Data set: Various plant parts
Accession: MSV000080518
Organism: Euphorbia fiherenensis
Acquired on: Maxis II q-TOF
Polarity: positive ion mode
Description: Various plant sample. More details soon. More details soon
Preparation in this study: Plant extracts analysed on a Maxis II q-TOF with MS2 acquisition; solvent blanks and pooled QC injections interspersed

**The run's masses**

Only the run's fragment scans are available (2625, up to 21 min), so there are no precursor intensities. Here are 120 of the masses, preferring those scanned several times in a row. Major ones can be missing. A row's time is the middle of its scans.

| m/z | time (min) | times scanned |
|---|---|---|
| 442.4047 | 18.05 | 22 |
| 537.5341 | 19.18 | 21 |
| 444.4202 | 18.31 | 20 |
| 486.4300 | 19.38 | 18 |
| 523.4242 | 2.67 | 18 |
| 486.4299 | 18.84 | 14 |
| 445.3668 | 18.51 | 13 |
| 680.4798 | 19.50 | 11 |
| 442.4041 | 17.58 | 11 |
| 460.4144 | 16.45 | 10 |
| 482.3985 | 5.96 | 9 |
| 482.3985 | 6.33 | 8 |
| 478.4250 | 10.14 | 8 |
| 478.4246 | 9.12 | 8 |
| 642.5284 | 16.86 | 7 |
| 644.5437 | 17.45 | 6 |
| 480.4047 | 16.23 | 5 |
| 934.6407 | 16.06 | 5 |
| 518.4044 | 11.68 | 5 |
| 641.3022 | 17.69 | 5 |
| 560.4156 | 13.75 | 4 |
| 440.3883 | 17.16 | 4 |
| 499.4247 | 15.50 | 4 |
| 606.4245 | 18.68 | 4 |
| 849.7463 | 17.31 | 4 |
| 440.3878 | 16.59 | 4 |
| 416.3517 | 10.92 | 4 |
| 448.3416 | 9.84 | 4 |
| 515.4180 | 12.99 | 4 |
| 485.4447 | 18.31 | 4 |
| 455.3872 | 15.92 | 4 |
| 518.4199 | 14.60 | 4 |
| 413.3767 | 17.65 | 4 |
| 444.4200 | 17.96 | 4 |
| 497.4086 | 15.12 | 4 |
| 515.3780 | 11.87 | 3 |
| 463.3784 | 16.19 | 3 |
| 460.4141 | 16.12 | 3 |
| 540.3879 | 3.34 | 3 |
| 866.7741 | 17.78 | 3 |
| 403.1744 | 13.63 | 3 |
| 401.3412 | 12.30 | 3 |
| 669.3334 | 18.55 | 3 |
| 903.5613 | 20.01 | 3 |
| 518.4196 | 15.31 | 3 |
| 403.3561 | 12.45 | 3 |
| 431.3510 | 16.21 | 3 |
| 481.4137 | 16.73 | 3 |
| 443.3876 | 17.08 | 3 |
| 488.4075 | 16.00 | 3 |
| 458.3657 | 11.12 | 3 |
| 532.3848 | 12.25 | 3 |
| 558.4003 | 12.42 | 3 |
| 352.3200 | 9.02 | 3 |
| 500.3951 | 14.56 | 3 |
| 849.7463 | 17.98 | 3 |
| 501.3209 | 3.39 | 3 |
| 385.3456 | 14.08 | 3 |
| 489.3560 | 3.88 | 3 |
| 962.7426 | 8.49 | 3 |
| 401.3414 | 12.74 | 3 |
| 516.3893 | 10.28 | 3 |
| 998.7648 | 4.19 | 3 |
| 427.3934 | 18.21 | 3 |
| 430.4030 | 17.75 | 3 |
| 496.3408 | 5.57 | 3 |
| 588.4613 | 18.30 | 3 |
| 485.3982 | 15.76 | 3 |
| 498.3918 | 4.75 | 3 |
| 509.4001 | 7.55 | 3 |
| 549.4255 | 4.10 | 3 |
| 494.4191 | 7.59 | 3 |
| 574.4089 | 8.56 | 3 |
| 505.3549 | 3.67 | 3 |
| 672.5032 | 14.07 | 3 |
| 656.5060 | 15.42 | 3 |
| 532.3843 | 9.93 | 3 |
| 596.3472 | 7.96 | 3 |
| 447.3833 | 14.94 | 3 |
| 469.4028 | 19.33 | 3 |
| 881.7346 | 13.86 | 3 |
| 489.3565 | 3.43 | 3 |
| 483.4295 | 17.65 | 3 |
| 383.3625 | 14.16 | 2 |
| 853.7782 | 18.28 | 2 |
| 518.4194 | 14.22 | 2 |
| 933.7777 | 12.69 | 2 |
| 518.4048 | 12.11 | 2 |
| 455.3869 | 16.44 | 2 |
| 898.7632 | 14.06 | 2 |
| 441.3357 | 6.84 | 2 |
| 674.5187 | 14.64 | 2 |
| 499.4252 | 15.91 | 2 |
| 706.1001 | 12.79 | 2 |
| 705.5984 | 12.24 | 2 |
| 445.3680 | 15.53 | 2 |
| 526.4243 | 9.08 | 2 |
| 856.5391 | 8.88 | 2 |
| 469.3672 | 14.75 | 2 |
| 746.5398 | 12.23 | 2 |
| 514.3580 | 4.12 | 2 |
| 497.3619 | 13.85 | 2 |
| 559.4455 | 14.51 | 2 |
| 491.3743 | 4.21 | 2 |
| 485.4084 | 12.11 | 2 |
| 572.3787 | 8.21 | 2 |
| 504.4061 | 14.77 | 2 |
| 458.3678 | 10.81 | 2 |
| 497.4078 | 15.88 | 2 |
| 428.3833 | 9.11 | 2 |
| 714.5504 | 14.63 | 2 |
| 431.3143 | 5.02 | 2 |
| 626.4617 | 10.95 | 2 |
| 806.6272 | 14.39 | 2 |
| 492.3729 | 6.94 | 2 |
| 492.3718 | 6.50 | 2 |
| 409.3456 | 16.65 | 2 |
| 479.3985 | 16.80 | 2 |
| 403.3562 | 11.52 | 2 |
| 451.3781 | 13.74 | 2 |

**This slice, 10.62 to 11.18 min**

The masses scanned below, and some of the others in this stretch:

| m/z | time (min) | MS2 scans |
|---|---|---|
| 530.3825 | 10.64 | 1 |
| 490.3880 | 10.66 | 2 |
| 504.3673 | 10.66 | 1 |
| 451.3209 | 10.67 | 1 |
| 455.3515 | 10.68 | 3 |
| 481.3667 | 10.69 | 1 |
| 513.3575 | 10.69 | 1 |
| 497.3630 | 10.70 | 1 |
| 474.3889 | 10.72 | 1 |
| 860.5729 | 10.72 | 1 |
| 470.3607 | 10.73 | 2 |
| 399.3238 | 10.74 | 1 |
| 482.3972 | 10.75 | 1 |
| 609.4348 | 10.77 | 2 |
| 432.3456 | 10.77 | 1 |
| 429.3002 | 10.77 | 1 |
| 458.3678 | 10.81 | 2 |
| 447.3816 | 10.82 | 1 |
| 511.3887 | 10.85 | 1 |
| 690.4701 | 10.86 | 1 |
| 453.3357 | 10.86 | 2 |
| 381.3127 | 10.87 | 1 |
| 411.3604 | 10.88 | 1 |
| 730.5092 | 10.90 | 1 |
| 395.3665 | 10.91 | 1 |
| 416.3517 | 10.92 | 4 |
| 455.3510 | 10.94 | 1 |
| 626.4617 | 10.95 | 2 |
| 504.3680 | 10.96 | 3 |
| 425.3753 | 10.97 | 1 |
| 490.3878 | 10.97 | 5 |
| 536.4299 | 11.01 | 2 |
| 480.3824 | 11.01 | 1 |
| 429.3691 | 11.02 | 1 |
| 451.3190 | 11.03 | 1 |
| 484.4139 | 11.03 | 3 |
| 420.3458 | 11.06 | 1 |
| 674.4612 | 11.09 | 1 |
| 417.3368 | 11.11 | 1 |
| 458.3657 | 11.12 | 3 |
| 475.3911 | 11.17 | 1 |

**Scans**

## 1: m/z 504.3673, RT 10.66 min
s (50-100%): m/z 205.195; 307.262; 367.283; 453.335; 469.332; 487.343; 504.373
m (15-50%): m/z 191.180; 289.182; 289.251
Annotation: Assigned product ions: 487.343 C30H47O5+, 307.262 C20H35O2+. Best ion formula, uncertain: C30H50NO5+.

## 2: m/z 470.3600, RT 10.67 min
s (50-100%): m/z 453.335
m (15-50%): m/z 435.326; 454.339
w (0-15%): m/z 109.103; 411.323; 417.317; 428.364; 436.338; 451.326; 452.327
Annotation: Ion C30H48NO3+, likely [M+NH4]+ of C30H44O3; structure open.

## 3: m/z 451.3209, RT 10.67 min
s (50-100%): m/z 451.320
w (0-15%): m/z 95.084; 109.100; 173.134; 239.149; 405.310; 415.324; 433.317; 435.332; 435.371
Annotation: Best ion formula, uncertain: C30H43O3+. Possibly formed in the source.

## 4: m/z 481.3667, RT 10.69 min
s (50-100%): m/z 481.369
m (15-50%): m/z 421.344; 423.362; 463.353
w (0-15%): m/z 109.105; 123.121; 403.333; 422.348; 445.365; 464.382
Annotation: Composition C32H49O3+; not identified further. This scan alone may not settle the call.

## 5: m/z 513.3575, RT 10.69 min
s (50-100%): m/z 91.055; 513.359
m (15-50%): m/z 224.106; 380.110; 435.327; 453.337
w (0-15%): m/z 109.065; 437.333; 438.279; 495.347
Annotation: Peaks explained: 453.337 C30H45O3+, 435.327 C30H43O2+, 109.065 C7H9O+, 91.055 C7H7+. Best ion formula, uncertain: C32H49O5+.

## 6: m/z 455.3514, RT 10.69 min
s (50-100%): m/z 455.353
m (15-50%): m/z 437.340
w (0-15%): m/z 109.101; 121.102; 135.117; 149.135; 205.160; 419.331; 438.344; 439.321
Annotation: Fragment formulas: 439.321 C29H43O3+, 437.340 C30H45O2+, 419.331 C30H43O+, 109.101 C8H13+. Ion C30H47O3+, likely [M+H]+ of C30H46O3; structure open.

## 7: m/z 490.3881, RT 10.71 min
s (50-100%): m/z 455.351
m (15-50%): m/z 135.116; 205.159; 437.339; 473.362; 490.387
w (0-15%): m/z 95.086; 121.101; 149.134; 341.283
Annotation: Assigned ions: 473.362 C30H49O4+, 455.351 C30H47O3+, 437.339 C30H45O2+, 341.283 C24H37O+, 205.159 C14H21O+, 95.086 C7H11+. Best ion formula, uncertain: C30H52NO4+.

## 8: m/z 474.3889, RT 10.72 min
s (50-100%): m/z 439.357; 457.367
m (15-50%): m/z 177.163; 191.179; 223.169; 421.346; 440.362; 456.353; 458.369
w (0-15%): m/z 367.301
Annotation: Fragment formulas: 457.367 C30H49O3+, 439.357 C30H47O2+, 421.346 C30H45O+, 223.169 C14H23O2+. Ion C30H52NO3+, likely [M+NH4]+ of C30H48O3; structure open.

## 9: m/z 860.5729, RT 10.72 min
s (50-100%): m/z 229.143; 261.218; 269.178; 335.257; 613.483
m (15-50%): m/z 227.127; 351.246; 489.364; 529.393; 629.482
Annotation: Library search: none. No confident formula.

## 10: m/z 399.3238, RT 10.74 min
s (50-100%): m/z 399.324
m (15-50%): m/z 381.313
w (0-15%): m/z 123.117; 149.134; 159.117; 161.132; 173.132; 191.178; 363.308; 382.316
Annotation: Assigned product ions: 381.313 C27H41O+, 363.308 C27H39+, 173.132 C13H17+. Best ion formula, uncertain: C27H43O2+. Likely class: Steroids and steroid derivatives.
Possible structures (probability):
  Secalciferol, C=C1CCC(O)CC1=CC=C1CCCC2(C)C1CCC2C(C)CCC(O)C(C)(C)O as [M+H-H2O]+, p=0.23
  Tacalcitol, C=C1C(=CC=C2CCCC3(C)C2CCC3C(C)CCC(O)C(C)C)CC(O)CC1O as [M+H-H2O]+, p=0.08
  CC1(C)CCC23CCC4(C)C(CCC5C6(C)CCC(=O)C6CCC54C)C2C1OC3 as [M+H]+, p=0.06
  9,10-seco-5,7,10(19),22-cholestatetraene-1,3-diol, C=C1C(=CC=C2CCCC3(C)C2CCC3C(C)C=CCC(C)C)CC(O)CC1O as [M+H]+, p=0.05
  not listed, p=0.58

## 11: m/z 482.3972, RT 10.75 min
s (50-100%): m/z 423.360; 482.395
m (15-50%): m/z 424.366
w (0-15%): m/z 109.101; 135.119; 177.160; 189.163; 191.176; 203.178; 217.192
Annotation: Composition C32H52NO2+; not identified further. This ion alone may not settle the call.

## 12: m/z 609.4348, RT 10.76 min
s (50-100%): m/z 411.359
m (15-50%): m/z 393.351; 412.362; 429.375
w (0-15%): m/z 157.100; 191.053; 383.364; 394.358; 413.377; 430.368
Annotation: Assigned product ions: 429.375 C29H49O2+, 413.377 C29H49O+, 411.359 C29H47O+, 383.364 C28H47+. Ion C35H61O8+, likely [M+H]+ of C35H60O8; structure open. Likely class: Steroids and steroid derivatives.

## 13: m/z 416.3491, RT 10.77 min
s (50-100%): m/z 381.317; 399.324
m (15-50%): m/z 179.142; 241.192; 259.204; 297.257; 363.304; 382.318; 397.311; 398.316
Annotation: Fragment formulas: 399.324 C27H43O2+, 381.317 C27H41O+. Ion C27H46NO2+, likely [M+NH4]+ of C27H42O2; structure open.

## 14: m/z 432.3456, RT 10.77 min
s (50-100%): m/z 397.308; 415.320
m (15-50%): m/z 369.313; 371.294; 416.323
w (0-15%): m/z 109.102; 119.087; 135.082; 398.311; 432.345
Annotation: Ion C27H46NO3+, likely [M+NH4]+ of C27H42O3; structure open. This scan alone may not settle the call.

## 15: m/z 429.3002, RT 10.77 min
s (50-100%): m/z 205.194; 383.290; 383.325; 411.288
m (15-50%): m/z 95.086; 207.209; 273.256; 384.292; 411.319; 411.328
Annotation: Peaks explained: 411.288 C27H39O3+, 383.290 C26H39O2+, 205.194 C15H25+. Ion C27H41O4+, likely [M+H]+ of C27H40O4; structure open.

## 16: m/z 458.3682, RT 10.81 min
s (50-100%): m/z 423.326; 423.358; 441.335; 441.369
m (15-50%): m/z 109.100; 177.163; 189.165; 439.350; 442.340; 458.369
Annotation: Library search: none. No confident formula.

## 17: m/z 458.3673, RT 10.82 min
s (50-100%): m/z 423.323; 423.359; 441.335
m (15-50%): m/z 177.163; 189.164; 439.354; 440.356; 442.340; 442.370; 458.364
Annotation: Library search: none. No confident formula. Neutral losses: H2O to 440.356.

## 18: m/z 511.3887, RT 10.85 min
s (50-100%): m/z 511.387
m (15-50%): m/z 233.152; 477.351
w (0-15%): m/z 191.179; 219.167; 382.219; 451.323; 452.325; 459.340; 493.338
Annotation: Composition C32H51N2O3+; not identified further. This ion alone may not settle the call.

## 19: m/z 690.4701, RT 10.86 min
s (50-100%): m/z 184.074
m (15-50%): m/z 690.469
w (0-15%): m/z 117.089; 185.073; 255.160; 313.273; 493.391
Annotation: Tentatively the lipid PS 30:0 (C36H70NO10P, [M+H-H2O]+).

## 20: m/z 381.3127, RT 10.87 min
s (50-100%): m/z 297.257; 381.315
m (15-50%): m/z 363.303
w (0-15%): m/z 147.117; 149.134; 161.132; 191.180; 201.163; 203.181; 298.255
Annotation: Elutes with scan 13, and the two masses fit one molecule, C27H42O2, as [M+NH4]+ there and [M+H-H2O]+ here. So this ion is probably C27H41O+.

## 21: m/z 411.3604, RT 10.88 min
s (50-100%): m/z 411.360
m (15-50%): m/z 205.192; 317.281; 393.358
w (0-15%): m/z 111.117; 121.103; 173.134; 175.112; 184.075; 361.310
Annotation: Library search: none. No confident formula. By mass alone: 111.117 C8H15+.

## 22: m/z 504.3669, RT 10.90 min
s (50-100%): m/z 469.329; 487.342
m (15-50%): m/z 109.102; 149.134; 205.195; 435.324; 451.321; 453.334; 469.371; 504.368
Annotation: Assigned ions: 487.342 C30H47O5+, 469.329 C30H45O4+. Best ion formula, uncertain: C30H50NO5+.

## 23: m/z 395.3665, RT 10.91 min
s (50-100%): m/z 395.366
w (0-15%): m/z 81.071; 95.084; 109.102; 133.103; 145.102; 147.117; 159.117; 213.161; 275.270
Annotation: Fragment formulas: 159.117 C12H15+, 147.117 C11H15+, 145.102 C11H13+, 133.103 C10H13+. Best ion formula, uncertain: C29H47+. Likely class: Steroids and steroid derivatives.
Possible structures (probability):
  Ikshusterol, CCC(CCC(C)C1CCC2C3C(O)C=C4CC(O)CCC4(C)C3CCC12C)C(C)C as [M+H-2H2O]+, p=0.19
  Stigmast-4-ene-3,6-diol, CCC(CCC(C)C1CCC2C3CC(O)C4=CC(O)CCC4(C)C3CCC12C)C(C)C as [M+H-2H2O]+, p=0.04
  CCC(CCC(C)C1CCC2C3C=CC4=CC=CCC4(C)C3CCC12C)C(C)C as [M+H]+, p=0.04
  not listed, p=0.73

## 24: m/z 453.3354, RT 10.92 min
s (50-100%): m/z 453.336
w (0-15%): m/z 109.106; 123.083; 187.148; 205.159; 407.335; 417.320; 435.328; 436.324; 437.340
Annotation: Best ion formula, uncertain: C30H45O3+.

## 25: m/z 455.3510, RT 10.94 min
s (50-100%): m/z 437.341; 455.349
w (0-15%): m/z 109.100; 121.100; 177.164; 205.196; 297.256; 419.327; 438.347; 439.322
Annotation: Fragment formulas: 439.322 C29H43O3+, 437.341 C30H45O2+, 297.256 C22H33+. Ion C30H47O3+, likely [M+H]+ of C30H46O3; structure open.

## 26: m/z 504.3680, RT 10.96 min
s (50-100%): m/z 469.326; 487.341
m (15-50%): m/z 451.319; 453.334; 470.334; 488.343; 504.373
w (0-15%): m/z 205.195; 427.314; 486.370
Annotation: Assigned ions: 487.341 C30H47O5+, 469.326 C30H45O4+. Best ion formula, uncertain: C30H50NO5+.

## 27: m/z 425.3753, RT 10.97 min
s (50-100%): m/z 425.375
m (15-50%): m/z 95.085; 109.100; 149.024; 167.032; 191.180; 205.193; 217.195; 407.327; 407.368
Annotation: Composition C30H49O+; not identified further. Likely class: Prenol lipids.

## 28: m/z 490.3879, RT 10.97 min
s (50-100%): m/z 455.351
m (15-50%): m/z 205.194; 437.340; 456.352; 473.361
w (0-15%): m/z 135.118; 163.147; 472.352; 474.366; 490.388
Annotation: Assigned product ions: 473.361 C30H49O4+, 455.351 C30H47O3+, 205.194 C15H25+. Best ion formula, uncertain: C30H52NO4+.

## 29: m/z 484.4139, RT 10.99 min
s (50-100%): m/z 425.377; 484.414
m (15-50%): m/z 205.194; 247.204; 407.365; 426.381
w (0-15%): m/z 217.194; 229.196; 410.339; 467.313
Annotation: Fragment formulas: 425.377 C30H49O+, 247.204 C17H27O+, 205.194 C15H25+. Best ion formula, uncertain: C32H54NO2+.

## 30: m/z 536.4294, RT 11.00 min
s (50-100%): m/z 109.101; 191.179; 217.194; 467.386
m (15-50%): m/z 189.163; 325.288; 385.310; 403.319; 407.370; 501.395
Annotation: Peaks explained: 217.194 C16H25+, 109.101 C8H13+. [M+NH4]+ of C32H54O5; a weak lead is Aglaiabbreviatin F, CC(=O)OC1CCC2(C)C(CCC3(C)C2CCC2C(C(C)(O)CC=CC(C)(C)OO)CCC23C)C1(C)C or something close to it. Likely class: Prenol lipids.
Possible structures for C32H54O5 [M+NH4]+ (probability):
  Aglaiabbreviatin F, CC(=O)OC1CCC2(C)C(CCC3(C)C2CCC2C(C(C)(O)CC=CC(C)(C)OO)CCC23C)C1(C)C, p=0.33
  not listed, p=0.67

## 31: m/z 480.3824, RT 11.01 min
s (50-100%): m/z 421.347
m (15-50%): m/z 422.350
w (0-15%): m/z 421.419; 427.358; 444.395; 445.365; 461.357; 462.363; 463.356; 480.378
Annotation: Composition C32H50NO2+; not identified further. This ion alone may not settle the call.

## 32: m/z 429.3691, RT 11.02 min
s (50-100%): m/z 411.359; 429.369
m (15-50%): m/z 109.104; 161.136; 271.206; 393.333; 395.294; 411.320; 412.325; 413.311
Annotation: Assigned ions: 411.359 C29H47O+, 271.206 C19H27O+. Best ion formula, uncertain: C29H49O2+.

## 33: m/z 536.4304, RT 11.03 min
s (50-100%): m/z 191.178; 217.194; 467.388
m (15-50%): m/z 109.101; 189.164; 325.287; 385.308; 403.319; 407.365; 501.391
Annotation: Composition C32H58NO5+; not identified further. Likely class: Prenol lipids.

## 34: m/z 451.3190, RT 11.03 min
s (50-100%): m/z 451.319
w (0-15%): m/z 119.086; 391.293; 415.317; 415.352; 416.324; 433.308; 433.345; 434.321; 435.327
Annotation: Peaks explained: 433.308 C30H41O2+, 119.086 C9H11+. Best ion formula, uncertain: C30H43O3+.

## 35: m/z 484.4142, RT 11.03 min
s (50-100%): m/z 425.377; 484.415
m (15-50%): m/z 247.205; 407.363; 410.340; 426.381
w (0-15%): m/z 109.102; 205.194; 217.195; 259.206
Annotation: Assigned product ions: 425.377 C30H49O+, 247.205 C17H27O+. Best ion formula, uncertain: C32H54NO2+.

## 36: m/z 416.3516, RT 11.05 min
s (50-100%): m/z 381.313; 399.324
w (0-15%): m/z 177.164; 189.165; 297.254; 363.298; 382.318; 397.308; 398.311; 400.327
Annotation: Fragments: 399.324 C27H43O2+, 381.313 C27H41O+, 297.254 C22H33+. Ion C27H46NO2+, likely [M+NH4]+ of C27H42O2; structure open.

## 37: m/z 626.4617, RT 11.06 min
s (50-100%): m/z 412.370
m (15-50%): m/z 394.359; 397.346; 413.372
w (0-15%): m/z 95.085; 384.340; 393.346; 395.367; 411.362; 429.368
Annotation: Assigned ions: 429.368 C29H49O2+, 95.085 C7H11+. Ion C35H64NO8+, likely [M+NH4]+ of C35H60O8; structure open.

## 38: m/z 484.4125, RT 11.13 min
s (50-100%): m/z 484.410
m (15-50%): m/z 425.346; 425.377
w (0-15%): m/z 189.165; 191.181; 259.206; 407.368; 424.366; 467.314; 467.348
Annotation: Best ion formula, uncertain: C32H54NO2+. This ion alone may not settle the call.

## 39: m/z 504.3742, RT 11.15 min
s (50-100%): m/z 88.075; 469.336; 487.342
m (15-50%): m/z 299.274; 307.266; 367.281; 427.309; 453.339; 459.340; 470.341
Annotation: Best ion formula, uncertain: C30H50NO5+. This scan alone may not settle the call.

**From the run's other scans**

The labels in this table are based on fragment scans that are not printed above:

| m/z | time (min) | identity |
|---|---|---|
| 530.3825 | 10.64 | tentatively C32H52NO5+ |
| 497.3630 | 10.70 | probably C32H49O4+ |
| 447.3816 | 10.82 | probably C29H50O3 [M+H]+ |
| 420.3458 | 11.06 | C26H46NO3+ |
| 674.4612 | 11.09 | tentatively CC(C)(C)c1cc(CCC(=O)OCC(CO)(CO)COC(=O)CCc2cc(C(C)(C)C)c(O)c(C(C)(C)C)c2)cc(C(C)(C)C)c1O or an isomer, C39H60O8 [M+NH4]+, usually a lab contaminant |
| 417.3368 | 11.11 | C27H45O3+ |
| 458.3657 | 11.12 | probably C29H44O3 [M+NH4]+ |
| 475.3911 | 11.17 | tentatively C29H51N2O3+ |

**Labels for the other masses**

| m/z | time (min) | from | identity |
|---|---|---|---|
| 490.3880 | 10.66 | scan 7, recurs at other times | tentatively C30H52NO4+ (perhaps background, or a peak's tail) |
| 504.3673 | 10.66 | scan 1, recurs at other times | tentatively C30H50NO5+ (perhaps background, or a peak's tail) |
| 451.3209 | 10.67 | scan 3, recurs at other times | tentatively C30H43O3+ (perhaps background, or a peak's tail) |
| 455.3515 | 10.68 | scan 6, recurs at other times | probably C30H46O3 [M+H]+ (perhaps background, or a peak's tail) |
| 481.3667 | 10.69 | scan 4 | probably C32H49O3+ |
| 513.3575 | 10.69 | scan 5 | tentatively C32H49O5+ |
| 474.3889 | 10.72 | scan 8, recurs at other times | probably C30H48O3 [M+NH4]+ (perhaps background, or a peak's tail) |
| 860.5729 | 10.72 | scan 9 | unlabelled |
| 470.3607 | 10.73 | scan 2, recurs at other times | probably C30H44O3 [M+NH4]+ (perhaps background, or a peak's tail) |
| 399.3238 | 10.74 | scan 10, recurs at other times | tentatively C27H43O2+ (perhaps background, or a peak's tail) |
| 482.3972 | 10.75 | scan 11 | probably C32H52NO2+ |
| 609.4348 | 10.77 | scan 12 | probably C35H60O8 [M+H]+ |
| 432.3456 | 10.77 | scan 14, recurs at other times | probably C27H42O3 [M+NH4]+ (perhaps background, or a peak's tail) |
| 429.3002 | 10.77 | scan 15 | probably C27H40O4 [M+H]+ |
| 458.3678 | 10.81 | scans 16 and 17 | unlabelled |
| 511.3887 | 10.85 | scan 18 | probably C32H51N2O3+ |
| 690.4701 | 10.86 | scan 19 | tentatively PS 30:0, C36H70NO10P [M+H-H2O]+ |
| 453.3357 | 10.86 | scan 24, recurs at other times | tentatively C30H45O3+ (perhaps background, or a peak's tail) |
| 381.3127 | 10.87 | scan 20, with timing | probably [M+H-H2O]+ of the molecule that gives 416.3517 (C27H42O2) |
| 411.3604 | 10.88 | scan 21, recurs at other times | unlabelled (perhaps background, or a peak's tail) |
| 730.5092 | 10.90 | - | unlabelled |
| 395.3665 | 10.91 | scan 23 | tentatively C29H47+ |
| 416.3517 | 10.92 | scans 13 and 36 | probably C27H42O2 [M+NH4]+ |
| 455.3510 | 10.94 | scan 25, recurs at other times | probably C30H46O3 [M+H]+ (perhaps background, or a peak's tail) |
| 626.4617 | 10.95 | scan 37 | probably C35H60O8 [M+NH4]+ |
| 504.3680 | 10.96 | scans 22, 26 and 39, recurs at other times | tentatively C30H50NO5+ (perhaps background, or a peak's tail) |
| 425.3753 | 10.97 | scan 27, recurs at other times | C30H49O+ (perhaps background, or a peak's tail) |
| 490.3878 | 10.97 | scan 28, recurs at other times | tentatively C30H52NO4+ (perhaps background, or a peak's tail) |
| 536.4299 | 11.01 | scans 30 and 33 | tentatively Aglaiabbreviatin F or an isomer, C32H54O5 [M+NH4]+ |
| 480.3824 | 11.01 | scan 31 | probably C32H50NO2+ |
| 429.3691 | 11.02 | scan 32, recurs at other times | tentatively C29H49O2+ (perhaps background, or a peak's tail) |
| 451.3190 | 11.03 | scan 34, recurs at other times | tentatively C30H43O3+ (perhaps background, or a peak's tail) |
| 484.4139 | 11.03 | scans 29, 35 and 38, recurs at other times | tentatively C32H54NO2+ (perhaps background, or a peak's tail) |

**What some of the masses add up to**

- At 10.92 min, 2 masses probably come from one molecule, C27H42O2: 416.3517 [M+NH4]+ and 381.3127 [M+H-H2O]+.